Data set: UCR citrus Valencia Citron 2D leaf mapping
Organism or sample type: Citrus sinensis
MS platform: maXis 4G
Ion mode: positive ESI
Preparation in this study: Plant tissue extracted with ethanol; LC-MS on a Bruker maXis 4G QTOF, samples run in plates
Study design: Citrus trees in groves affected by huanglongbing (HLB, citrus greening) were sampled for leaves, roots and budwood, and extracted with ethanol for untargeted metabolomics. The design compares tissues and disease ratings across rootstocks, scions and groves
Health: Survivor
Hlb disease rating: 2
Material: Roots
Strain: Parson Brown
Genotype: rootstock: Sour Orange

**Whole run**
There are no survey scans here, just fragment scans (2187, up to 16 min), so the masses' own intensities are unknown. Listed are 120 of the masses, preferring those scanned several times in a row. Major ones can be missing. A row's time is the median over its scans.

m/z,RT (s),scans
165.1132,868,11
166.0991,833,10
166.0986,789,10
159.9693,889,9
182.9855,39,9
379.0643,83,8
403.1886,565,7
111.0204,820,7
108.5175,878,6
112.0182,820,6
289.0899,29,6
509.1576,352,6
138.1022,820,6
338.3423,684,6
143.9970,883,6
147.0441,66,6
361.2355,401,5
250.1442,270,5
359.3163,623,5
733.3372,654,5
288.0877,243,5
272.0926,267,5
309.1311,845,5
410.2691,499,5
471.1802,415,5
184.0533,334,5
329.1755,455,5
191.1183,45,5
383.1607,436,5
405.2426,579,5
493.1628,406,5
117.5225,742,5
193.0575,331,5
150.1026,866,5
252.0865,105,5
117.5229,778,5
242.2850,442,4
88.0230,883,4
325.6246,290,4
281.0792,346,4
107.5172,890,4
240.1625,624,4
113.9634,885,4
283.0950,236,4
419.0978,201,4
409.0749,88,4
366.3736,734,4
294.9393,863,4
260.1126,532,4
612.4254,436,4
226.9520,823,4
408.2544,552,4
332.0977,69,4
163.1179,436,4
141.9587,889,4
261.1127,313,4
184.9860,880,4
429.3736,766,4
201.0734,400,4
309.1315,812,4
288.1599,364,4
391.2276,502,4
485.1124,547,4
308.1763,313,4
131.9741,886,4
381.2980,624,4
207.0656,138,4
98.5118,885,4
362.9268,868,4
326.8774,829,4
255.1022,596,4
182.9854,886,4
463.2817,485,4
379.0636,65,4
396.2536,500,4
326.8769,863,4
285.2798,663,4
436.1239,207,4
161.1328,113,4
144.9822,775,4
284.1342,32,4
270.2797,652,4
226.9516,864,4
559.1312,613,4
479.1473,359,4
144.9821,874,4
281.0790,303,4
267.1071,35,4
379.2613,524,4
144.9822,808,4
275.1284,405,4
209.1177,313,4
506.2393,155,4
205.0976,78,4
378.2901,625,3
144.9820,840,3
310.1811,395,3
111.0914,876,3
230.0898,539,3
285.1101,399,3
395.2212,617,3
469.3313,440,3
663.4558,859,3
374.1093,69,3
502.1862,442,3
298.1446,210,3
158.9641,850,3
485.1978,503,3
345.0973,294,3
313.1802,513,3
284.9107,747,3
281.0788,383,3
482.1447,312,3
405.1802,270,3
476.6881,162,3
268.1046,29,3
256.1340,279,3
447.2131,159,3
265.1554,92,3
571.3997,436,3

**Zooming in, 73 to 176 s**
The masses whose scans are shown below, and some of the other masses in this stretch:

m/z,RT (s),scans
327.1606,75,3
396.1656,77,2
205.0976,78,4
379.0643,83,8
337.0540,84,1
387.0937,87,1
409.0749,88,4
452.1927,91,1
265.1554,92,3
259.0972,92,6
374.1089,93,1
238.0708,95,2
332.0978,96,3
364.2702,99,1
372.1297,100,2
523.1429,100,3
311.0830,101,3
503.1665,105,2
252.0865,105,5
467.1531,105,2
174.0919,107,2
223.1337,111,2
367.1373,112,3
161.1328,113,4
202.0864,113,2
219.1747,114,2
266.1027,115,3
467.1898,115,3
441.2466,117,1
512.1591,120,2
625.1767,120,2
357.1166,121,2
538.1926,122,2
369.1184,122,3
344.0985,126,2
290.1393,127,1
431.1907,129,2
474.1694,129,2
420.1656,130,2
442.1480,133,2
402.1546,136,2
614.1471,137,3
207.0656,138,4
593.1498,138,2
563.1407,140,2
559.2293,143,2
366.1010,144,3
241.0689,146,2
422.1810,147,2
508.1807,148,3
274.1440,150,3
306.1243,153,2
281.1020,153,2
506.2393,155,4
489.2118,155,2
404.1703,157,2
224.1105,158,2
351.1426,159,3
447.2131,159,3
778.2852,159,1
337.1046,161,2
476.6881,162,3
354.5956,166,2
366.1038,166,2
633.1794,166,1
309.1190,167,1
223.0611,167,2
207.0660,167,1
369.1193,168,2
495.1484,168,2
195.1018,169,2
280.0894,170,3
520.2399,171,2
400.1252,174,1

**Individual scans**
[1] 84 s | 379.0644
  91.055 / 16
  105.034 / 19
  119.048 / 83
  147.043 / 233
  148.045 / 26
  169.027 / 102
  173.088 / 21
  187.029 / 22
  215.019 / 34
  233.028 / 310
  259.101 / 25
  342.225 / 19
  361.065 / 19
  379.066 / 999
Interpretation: Likely formula C15H16O10 ([M+Na]+, ion C15H16NaO10+). This scan alone may not settle the call.
Structure candidates for C15H16O10 [M+Na]+, most likely first: Coumaroyl + C6H9O8, O=C(C=Cc1ccc(O)cc1)OC(C(=O)O)C(O)C(O)C(O)C(=O)O, p=0.17 | none of these, p=0.83
Fragment ions: m/z 91.055 C7H7+ | m/z 105.034 C7H5O+ | m/z 119.048 C8H7O+ | m/z 147.043 C9H7O2+ | m/z 169.027 C9H6NaO2+ | m/z 215.019 C8H7O7+ | m/z 233.028 C6H10NaO8+ | m/z 379.066 C15H16NaO10+ precursor

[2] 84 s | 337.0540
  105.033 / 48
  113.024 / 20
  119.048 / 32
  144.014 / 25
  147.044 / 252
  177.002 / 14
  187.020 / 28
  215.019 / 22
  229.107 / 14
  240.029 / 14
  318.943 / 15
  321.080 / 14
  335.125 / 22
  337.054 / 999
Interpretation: Best ion formula, uncertain: C13H14NaO9+. May be an in-source fragment.
Fragment ions: m/z 105.033 C7H5O+ | m/z 113.024 C5H5O3+ | m/z 119.048 C8H7O+ | m/z 147.044 C9H7O2+ | m/z 177.002 C5H5O7+ | m/z 215.019 C8H7O7+ | m/z 337.054 C13H14NaO9+ precursor

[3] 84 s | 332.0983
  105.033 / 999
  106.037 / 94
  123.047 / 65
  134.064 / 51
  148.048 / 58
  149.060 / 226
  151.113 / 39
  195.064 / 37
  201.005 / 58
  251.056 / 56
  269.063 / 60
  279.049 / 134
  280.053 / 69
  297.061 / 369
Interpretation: Likely formula C13H14O9 ([M+NH4]+, ion C13H18NO9+). This scan alone may not settle the call.
Structure candidates for C13H14O9 [M+NH4]+, most likely first: 2-benzoyloxy-3,4,5-trihydroxyhexanedioic acid, O=C(OC(C(=O)O)C(O)C(O)C(O)C(=O)O)c1ccccc1, p=0.45 | none of these, p=0.55
Fragment ions: m/z 105.033 C7H5O+ | m/z 149.060 C9H9O2+ | m/z 251.056 C12H11O6+ | m/z 279.049 C13H11O7+ (2 H2O + NH3 lost) | m/z 297.061 C13H13O8+ (H2O + NH3 lost)

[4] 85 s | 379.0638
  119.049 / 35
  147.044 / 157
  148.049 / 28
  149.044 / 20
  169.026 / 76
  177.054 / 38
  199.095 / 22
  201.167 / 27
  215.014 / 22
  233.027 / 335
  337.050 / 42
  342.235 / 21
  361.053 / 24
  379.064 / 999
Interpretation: Likely formula C15H16O10 ([M+Na]+, ion C15H16NaO10+).
Structure candidates for C15H16O10 [M+Na]+, most likely first: Coumaroyl + C6H9O8, O=C(C=Cc1ccc(O)cc1)OC(C(=O)O)C(O)C(O)C(O)C(=O)O, p=0.21 | none of these, p=0.79
Fragment ions: m/z 119.049 C8H7O+ | m/z 147.044 C9H7O2+ | m/z 149.044 C5H9O5+ | m/z 169.026 C9H6NaO2+ | m/z 233.027 C6H10NaO8+ | m/z 361.053 C15H14NaO9+ (H2O lost) | m/z 379.064 C15H16NaO10+ precursor

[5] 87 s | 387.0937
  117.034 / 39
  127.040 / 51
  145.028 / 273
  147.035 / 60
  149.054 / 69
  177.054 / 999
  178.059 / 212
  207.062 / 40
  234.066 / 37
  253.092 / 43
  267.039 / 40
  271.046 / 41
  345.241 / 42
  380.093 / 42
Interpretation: Likely O-Feruloylgalactaric acid, COc1cc(C=CC(=O)OC(C(=O)O)C(O)C(O)C(O)C(=O)O)ccc1O (C16H18O11, [M+H]+). This ion alone may not settle the call.
Fragment ions: m/z 127.040 C6H7O3+ | m/z 145.028 C9H5O2+ | m/z 177.054 C10H9O3+ feruloyl acylium | m/z 271.046 C11H11O8+

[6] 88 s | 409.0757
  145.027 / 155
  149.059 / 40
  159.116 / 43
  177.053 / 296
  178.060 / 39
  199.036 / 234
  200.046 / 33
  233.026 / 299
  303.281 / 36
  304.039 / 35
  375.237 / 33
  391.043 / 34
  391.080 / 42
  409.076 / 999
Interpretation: Comes out with scan 5, and together they fit one molecule, C16H18O11, as [M+H]+ there and [M+Na]+ here. That would make the ion C16H18NaO11+.

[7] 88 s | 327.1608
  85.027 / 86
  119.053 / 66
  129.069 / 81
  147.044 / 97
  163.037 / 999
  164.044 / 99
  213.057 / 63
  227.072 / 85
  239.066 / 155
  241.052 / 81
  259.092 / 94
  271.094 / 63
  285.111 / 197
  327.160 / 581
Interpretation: Best ion formula, uncertain: C20H23O4+. This scan alone may not settle the call. Much of the strong signal is not assigned to this ion.

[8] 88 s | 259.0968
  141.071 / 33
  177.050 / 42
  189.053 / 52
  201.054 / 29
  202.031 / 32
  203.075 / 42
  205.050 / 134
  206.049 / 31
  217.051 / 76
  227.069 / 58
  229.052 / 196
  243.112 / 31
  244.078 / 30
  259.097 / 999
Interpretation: The ion is C15H15O4+.

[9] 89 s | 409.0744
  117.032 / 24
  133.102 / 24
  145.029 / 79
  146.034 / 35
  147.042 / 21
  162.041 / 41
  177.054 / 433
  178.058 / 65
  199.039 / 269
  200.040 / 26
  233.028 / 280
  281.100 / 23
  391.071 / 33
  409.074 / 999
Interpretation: Appears at about the same time as scan 5, and the two masses fit one molecule, C16H18O11, as [M+H]+ there and [M+Na]+ here. That would make the ion C16H18NaO11+.
Fragment ions: m/z 117.032 C6H6NaO+ | m/z 133.102 C10H13+ | m/z 145.029 C9H5O2+ | m/z 147.042 C7H8NaO2+ | m/z 199.039 C12H7O3+ | m/z 233.028 C8H9O8+ | m/z 409.074 C16H18NaO11+ precursor

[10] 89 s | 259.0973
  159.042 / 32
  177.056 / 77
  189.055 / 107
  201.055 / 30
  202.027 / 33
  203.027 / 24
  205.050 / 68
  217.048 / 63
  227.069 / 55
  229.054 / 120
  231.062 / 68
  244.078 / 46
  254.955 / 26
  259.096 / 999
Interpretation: The ion is C15H15O4+.

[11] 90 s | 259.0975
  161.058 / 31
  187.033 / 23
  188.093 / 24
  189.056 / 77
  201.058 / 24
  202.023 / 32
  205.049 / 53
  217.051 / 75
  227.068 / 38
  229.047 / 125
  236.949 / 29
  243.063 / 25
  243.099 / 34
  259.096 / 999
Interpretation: Best ion formula, uncertain: C15H15O4+.

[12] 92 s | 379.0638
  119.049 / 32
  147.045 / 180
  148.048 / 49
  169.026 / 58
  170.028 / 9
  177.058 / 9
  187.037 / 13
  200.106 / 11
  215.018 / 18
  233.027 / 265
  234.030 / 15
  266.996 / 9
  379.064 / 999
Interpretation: Tentatively Coumaroyl + C6H9O8, O=C(C=Cc1ccc(O)cc1)OC(C(=O)O)C(O)C(O)C(O)C(=O)O (C15H16O10, [M+Na]+).
Structure candidates for C15H16O10 [M+Na]+, most likely first: Coumaroyl + C6H9O8, O=C(C=Cc1ccc(O)cc1)OC(C(=O)O)C(O)C(O)C(O)C(=O)O, p=0.64 | none of these, p=0.36
Fragment ions: m/z 119.049 C8H7O+ | m/z 147.045 C9H7O2+ | m/z 169.026 C9H6NaO2+ | m/z 187.037 C9H8NaO3+ | m/z 215.018 C8H7O7+ | m/z 233.027 C6H10NaO8+ | m/z 379.064 C15H16NaO10+ precursor

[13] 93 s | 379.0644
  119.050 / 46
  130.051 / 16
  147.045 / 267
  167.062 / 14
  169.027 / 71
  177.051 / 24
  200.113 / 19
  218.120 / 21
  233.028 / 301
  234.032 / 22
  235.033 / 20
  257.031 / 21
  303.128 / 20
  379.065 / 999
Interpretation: [M+Na]+ of C15H16O10; a weak lead is Coumaroyl + C6H9O8, O=C(C=Cc1ccc(O)cc1)OC(C(=O)O)C(O)C(O)C(O)C(=O)O or something close to it. This scan alone may not settle the call.
Structure candidates for C15H16O10 [M+Na]+, most likely first: Coumaroyl + C6H9O8, O=C(C=Cc1ccc(O)cc1)OC(C(=O)O)C(O)C(O)C(O)C(=O)O, p=0.22 | none of these, p=0.78
Fragment ions: m/z 119.050 C8H7O+ | m/z 147.045 C9H7O2+ | m/z 169.027 C9H6NaO2+ | m/z 233.028 C6H10NaO8+ | m/z 379.065 C15H16NaO10+ precursor

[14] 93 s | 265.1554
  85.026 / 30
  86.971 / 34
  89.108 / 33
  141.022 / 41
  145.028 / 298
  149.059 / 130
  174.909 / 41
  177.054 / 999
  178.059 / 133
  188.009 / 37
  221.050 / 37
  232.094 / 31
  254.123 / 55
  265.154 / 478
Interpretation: Tentatively Feruloylputrescine, COc1cc(C=CC(=O)NCCCCN)ccc1O (C14H20N2O3, [M+H]+). This scan alone may not settle the call.
Structure candidates for C14H20N2O3 [M+H]+, most likely first: Feruloylputrescine, COc1cc(C=CC(=O)NCCCCN)ccc1O, p=0.56 | COc1ccc(C=CC(=O)NCCCCN)cc1O, p=0.10 | none of these, p=0.34
Fragment ions: m/z 145.028 C9H5O2+ | m/z 177.054 C10H9O3+ (C4H12N2 lost) | m/z 265.154 C14H21N2O3+ precursor

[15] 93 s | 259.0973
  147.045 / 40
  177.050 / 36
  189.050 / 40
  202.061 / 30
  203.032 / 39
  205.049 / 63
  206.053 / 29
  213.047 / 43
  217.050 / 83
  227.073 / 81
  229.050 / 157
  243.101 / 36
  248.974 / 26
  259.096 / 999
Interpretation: The ion is C15H15O4+.

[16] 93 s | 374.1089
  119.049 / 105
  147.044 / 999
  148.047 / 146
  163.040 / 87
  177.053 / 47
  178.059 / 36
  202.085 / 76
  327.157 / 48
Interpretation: Best ion formula, uncertain: C15H20NO10+.
Fragment ions: m/z 119.049 C8H7O+ | m/z 147.044 C9H7O2+

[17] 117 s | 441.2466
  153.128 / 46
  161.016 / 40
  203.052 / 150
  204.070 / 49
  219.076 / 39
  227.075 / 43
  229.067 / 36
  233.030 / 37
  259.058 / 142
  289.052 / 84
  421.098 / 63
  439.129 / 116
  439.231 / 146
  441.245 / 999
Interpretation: Best ion formula, uncertain: C21H38NaO8+.

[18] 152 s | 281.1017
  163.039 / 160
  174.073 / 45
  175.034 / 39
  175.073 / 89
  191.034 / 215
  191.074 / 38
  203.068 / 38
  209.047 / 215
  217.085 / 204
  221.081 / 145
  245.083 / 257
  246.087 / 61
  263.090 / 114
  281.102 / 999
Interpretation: Best ion formula, uncertain: C14H17O6+. This scan alone may not settle the call.

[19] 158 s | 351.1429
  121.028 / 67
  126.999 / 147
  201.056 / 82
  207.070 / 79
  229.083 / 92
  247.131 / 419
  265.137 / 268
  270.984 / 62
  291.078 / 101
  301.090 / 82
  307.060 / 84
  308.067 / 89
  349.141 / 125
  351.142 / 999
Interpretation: The ion is C16H24NaO7+. This scan alone may not settle the call.

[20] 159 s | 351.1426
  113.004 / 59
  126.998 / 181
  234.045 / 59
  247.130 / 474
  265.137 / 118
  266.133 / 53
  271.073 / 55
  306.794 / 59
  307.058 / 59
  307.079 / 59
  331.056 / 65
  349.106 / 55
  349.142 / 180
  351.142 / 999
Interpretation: The ion is C16H24NaO7+. This scan alone may not settle the call.

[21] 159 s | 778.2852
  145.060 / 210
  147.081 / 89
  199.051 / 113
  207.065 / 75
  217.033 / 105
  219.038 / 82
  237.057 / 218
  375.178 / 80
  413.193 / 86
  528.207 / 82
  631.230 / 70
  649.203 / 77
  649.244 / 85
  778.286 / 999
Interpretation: Neutral losses: C5H7NO3 to 649.244. By mass alone: 145.060 C5H9N2O3+.

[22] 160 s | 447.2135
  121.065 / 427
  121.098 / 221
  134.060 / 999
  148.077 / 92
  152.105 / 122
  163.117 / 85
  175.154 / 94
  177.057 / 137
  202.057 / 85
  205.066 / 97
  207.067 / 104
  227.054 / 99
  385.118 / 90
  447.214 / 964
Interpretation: Likely formula C23H30N2O7 ([M+H]+, ion C23H31N2O7+). This scan alone may not settle the call.
Structure candidates for C23H30N2O7 [M+H]+, most likely first: CNCCc1ccc(OC2OC(COC(=O)c3ccccc3NC)C(O)C(O)C2O)cc1 (in silico), p=0.16 | none of these, p=0.84
Fragment ions: m/z 121.065 C8H9O+ | m/z 121.098 C4H13N2O2+ | m/z 134.060 C8H8NO+ | m/z 177.057 C13H7N+• | m/z 205.066 C15H9O+ | m/z 207.067 C14H9NO+• | m/z 447.214 C23H31N2O7+ precursor

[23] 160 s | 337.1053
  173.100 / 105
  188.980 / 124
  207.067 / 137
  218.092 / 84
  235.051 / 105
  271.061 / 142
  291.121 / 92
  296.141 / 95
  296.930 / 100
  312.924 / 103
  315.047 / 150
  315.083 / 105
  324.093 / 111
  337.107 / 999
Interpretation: Best ion formula, uncertain: C18H18NaO5+. This scan alone may not settle the call.

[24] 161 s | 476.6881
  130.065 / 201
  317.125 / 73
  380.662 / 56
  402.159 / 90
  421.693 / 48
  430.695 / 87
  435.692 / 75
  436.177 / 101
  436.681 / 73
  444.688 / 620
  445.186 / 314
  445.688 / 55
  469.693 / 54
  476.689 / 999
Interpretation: By mass alone: 130.065 C9H8N+. Commonly read as 130.065 (indole methylene), though other structures fit.

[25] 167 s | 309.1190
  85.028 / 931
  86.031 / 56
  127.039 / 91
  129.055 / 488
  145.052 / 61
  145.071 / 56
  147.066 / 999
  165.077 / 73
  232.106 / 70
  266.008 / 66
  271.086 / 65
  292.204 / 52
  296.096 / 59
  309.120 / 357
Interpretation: The ion is C12H21O9+.
Fragment ions: m/z 85.028 C4H5O2+ | m/z 127.039 C6H7O3+ | m/z 129.055 C6H9O3+ | m/z 147.066 C6H11O4+ | m/z 165.077 C6H13O5+ | m/z 309.120 C12H21O9+ precursor

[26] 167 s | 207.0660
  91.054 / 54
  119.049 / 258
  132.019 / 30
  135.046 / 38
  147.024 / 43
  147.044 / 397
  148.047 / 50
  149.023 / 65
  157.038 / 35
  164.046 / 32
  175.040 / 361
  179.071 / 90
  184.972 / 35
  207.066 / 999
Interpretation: Sinapic acid, COc1cc(C=CC(=O)O)cc(OC)c1O or a close isomer (C11H12O5, [M+H-H2O]+).
Structure candidates for C11H12O5 [M+H-H2O]+, most likely first: Sinapic acid, COc1cc(C=CC(=O)O)cc(OC)c1O, p=0.40 | none of these, p=0.60
Fragment ions: m/z 91.054 C7H7+ | m/z 119.049 C8H7O+ (C3H4O3 lost) | m/z 147.044 C9H7O2+ (C2H4O2 lost) | m/z 149.023 C8H5O3+ (C3H6O lost) | m/z 175.040 C10H7O3+ (CH4O lost) | m/z 179.071 C10H11O3+ (CO lost) | m/z 207.066 C11H11O4+ precursor

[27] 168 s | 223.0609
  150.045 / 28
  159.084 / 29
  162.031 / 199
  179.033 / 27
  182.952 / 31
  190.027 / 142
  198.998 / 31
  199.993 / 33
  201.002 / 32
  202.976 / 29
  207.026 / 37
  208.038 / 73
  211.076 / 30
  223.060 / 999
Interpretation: Likely formula C11H10O5 ([M+H]+, ion C11H11O5+).

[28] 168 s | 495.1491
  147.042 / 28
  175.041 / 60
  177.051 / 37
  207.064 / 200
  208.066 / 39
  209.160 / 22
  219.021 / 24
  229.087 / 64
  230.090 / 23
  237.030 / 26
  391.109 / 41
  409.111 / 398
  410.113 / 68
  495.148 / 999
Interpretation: [M+Na]+ of C21H28O12; a weak lead is COc1cc(C=CC(=O)OCC2OC(OC(C)(C)C(=O)O)C(O)C(O)C2O)cc(OC)c1O or something close to it. Class: Cinnamic acids and derivatives. This scan alone may not settle the call.
Fragment ions: m/z 147.042 C7H8NaO2+ | m/z 207.064 C9H12NaO4+ | m/z 229.087 C14H13O3+ | m/z 409.111 C17H22NaO10+ (C4H6O2 lost) | m/z 495.148 C21H28NaO12+ precursor

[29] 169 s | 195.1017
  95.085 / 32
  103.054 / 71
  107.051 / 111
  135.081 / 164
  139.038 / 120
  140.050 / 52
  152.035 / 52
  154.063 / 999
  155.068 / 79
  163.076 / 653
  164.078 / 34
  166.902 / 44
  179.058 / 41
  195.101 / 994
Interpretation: Likely formula C11H14O3 ([M+H]+, ion C11H15O3+). This scan alone may not settle the call.
Structure candidates for C11H14O3 [M+H]+, most likely first: Methoxyeugenol, C=CCc1cc(OC)c(O)c(OC)c1, p=0.28 | 2,5-Dimethoxy-4-(2-propenyl)phenol, C=CCc1cc(OC)c(O)cc1OC, p=0.09 | 2,3-dimethoxy-4-prop-2-enylphenol, C=CCc1ccc(O)c(OC)c1OC, p=0.05 | C=CCc1cc(O)c(OC)c(OC)c1, p=0.05 | 2,4-dimethoxy-5-prop-2-enylphenol, C=CCc1cc(O)c(OC)cc1OC, p=0.03 | none of these, p=0.50
Fragment ions: m/z 103.054 C8H7+ (C3H8O3 lost) | m/z 135.081 C9H11O+ (C2H4O2 lost) | m/z 139.038 C7H7O3+ (C4H8 lost) | m/z 154.063 C8H10O3+• | m/z 163.076 C10H11O2+ (CH4O lost) | m/z 195.101 C11H15O3+ precursor

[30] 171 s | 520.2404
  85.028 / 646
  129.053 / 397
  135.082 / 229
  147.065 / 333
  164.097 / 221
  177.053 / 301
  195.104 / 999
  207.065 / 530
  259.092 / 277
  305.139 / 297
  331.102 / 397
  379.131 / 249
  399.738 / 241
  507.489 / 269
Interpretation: Best ion formula, uncertain: C23H38NO12+. This scan alone may not settle the call.

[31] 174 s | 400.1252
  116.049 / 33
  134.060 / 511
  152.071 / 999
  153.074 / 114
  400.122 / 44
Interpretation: Likely formula C17H21NO10 ([M+H]+, ion C17H22NO10+).
Structure candidates for C17H21NO10 [M+H]+, most likely first: CNc1ccccc1C(=O)OC1OC(COC(=O)CC(=O)O)C(O)C(O)C1O (in silico), p=0.14 | none of these, p=0.86
Fragment ions: m/z 134.060 C8H8NO+ | m/z 152.071 C8H10NO2+ | m/z 400.122 C17H22NO10+ precursor

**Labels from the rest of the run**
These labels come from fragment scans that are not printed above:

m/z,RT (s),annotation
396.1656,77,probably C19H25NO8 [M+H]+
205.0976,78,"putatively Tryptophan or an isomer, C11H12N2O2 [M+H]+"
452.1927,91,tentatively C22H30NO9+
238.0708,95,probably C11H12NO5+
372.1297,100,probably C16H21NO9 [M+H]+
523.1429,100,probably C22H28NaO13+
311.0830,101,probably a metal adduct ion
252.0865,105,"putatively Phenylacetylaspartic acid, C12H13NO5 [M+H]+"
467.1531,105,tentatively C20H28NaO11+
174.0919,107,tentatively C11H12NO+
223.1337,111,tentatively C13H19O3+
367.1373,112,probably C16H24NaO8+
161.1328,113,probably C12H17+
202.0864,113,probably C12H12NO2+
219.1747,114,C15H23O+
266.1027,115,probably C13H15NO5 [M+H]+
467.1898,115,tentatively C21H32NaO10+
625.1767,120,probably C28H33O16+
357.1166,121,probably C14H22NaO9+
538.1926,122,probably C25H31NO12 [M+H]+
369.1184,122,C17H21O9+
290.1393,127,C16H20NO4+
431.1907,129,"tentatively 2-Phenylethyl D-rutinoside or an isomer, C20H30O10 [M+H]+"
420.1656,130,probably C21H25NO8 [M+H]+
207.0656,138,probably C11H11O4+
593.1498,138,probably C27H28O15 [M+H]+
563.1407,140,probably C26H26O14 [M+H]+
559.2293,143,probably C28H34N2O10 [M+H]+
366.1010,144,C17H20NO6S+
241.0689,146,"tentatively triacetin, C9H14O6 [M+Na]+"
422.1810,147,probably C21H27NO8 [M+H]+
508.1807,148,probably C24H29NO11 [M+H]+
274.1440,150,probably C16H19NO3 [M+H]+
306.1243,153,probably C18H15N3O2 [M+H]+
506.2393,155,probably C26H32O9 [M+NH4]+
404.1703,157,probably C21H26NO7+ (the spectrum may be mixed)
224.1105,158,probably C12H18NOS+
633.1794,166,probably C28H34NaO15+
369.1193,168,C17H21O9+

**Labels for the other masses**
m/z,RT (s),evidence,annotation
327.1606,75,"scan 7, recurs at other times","tentatively C20H23O4+ (the spectrum may be mixed) (perhaps background, or a peak's tail)"
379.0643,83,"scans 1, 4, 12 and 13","tentatively Coumaroyl + C6H9O8, C15H16O10 [M+Na]+"
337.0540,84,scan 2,tentatively C13H14NaO9+
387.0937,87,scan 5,"likely O-Feruloylgalactaric acid, C16H18O11 [M+H]+"
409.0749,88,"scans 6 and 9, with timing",probably [M+Na]+ of the molecule that gives 387.0937 (likely O-Feruloylgalactaric acid)
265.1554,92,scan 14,"tentatively Feruloylputrescine, C14H20N2O3 [M+H]+"
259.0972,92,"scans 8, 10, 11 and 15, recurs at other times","probably C15H15O4+ (perhaps background, or a peak's tail)"
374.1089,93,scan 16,tentatively C15H20NO10+
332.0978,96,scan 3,probably C13H14O9 [M+NH4]+
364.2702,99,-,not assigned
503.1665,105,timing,probably [2M+H]+ of the molecule that gives 252.0865 (putatively Phenylacetylaspartic acid)
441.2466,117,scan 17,tentatively C21H38NaO8+
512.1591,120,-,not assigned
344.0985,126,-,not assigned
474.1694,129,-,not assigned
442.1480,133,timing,probably [M+Na]+ of the molecule that gives 420.1656 (C21H25NO8)
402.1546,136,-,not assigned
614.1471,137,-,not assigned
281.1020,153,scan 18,tentatively C14H17O6+
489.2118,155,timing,probably [M+H]+ of the molecule that gives 506.2393 (C26H32O9)
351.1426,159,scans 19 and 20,probably C16H24NaO7+
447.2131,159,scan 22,probably C23H30N2O7 [M+H]+
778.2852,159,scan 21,not assigned
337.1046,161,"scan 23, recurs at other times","tentatively C18H18NaO5+ (perhaps background, or a peak's tail)"
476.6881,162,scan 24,not assigned
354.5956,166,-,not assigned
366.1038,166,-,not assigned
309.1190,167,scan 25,C12H21O9+
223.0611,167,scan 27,probably C11H10O5 [M+H]+
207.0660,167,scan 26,"Sinapic acid or an isomer, C11H12O5 [M+H-H2O]+"
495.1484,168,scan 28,"tentatively COc1cc(C=CC(=O)OCC2OC(OC(C)(C)C(=O)O)C(O)C(O)C2O)cc(OC)c1O or an isomer, C21H28O12 [M+Na]+"
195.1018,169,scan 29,probably C11H14O3 [M+H]+
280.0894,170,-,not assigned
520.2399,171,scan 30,tentatively C23H38NO12+
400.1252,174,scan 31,probably C17H21NO10 [M+H]+

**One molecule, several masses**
- At 87 s, 2 masses probably come from one molecule, likely O-Feruloylgalactaric acid (C16H18O11): 387.0937 [M+H]+ and 409.0749 [M+Na]+.
- At 105 s, 2 masses probably come from one molecule, putatively Phenylacetylaspartic acid (C12H13NO5): 252.0865 [M+H]+ and 503.1665 [2M+H]+.
- At 130 s, 2 masses probably come from one molecule, C21H25NO8: 420.1656 [M+H]+ and 442.1480 [M+Na]+.
- At 155 s, 2 masses probably come from one molecule, C26H32O9: 506.2393 [M+NH4]+ and 489.2118 [M+H]+.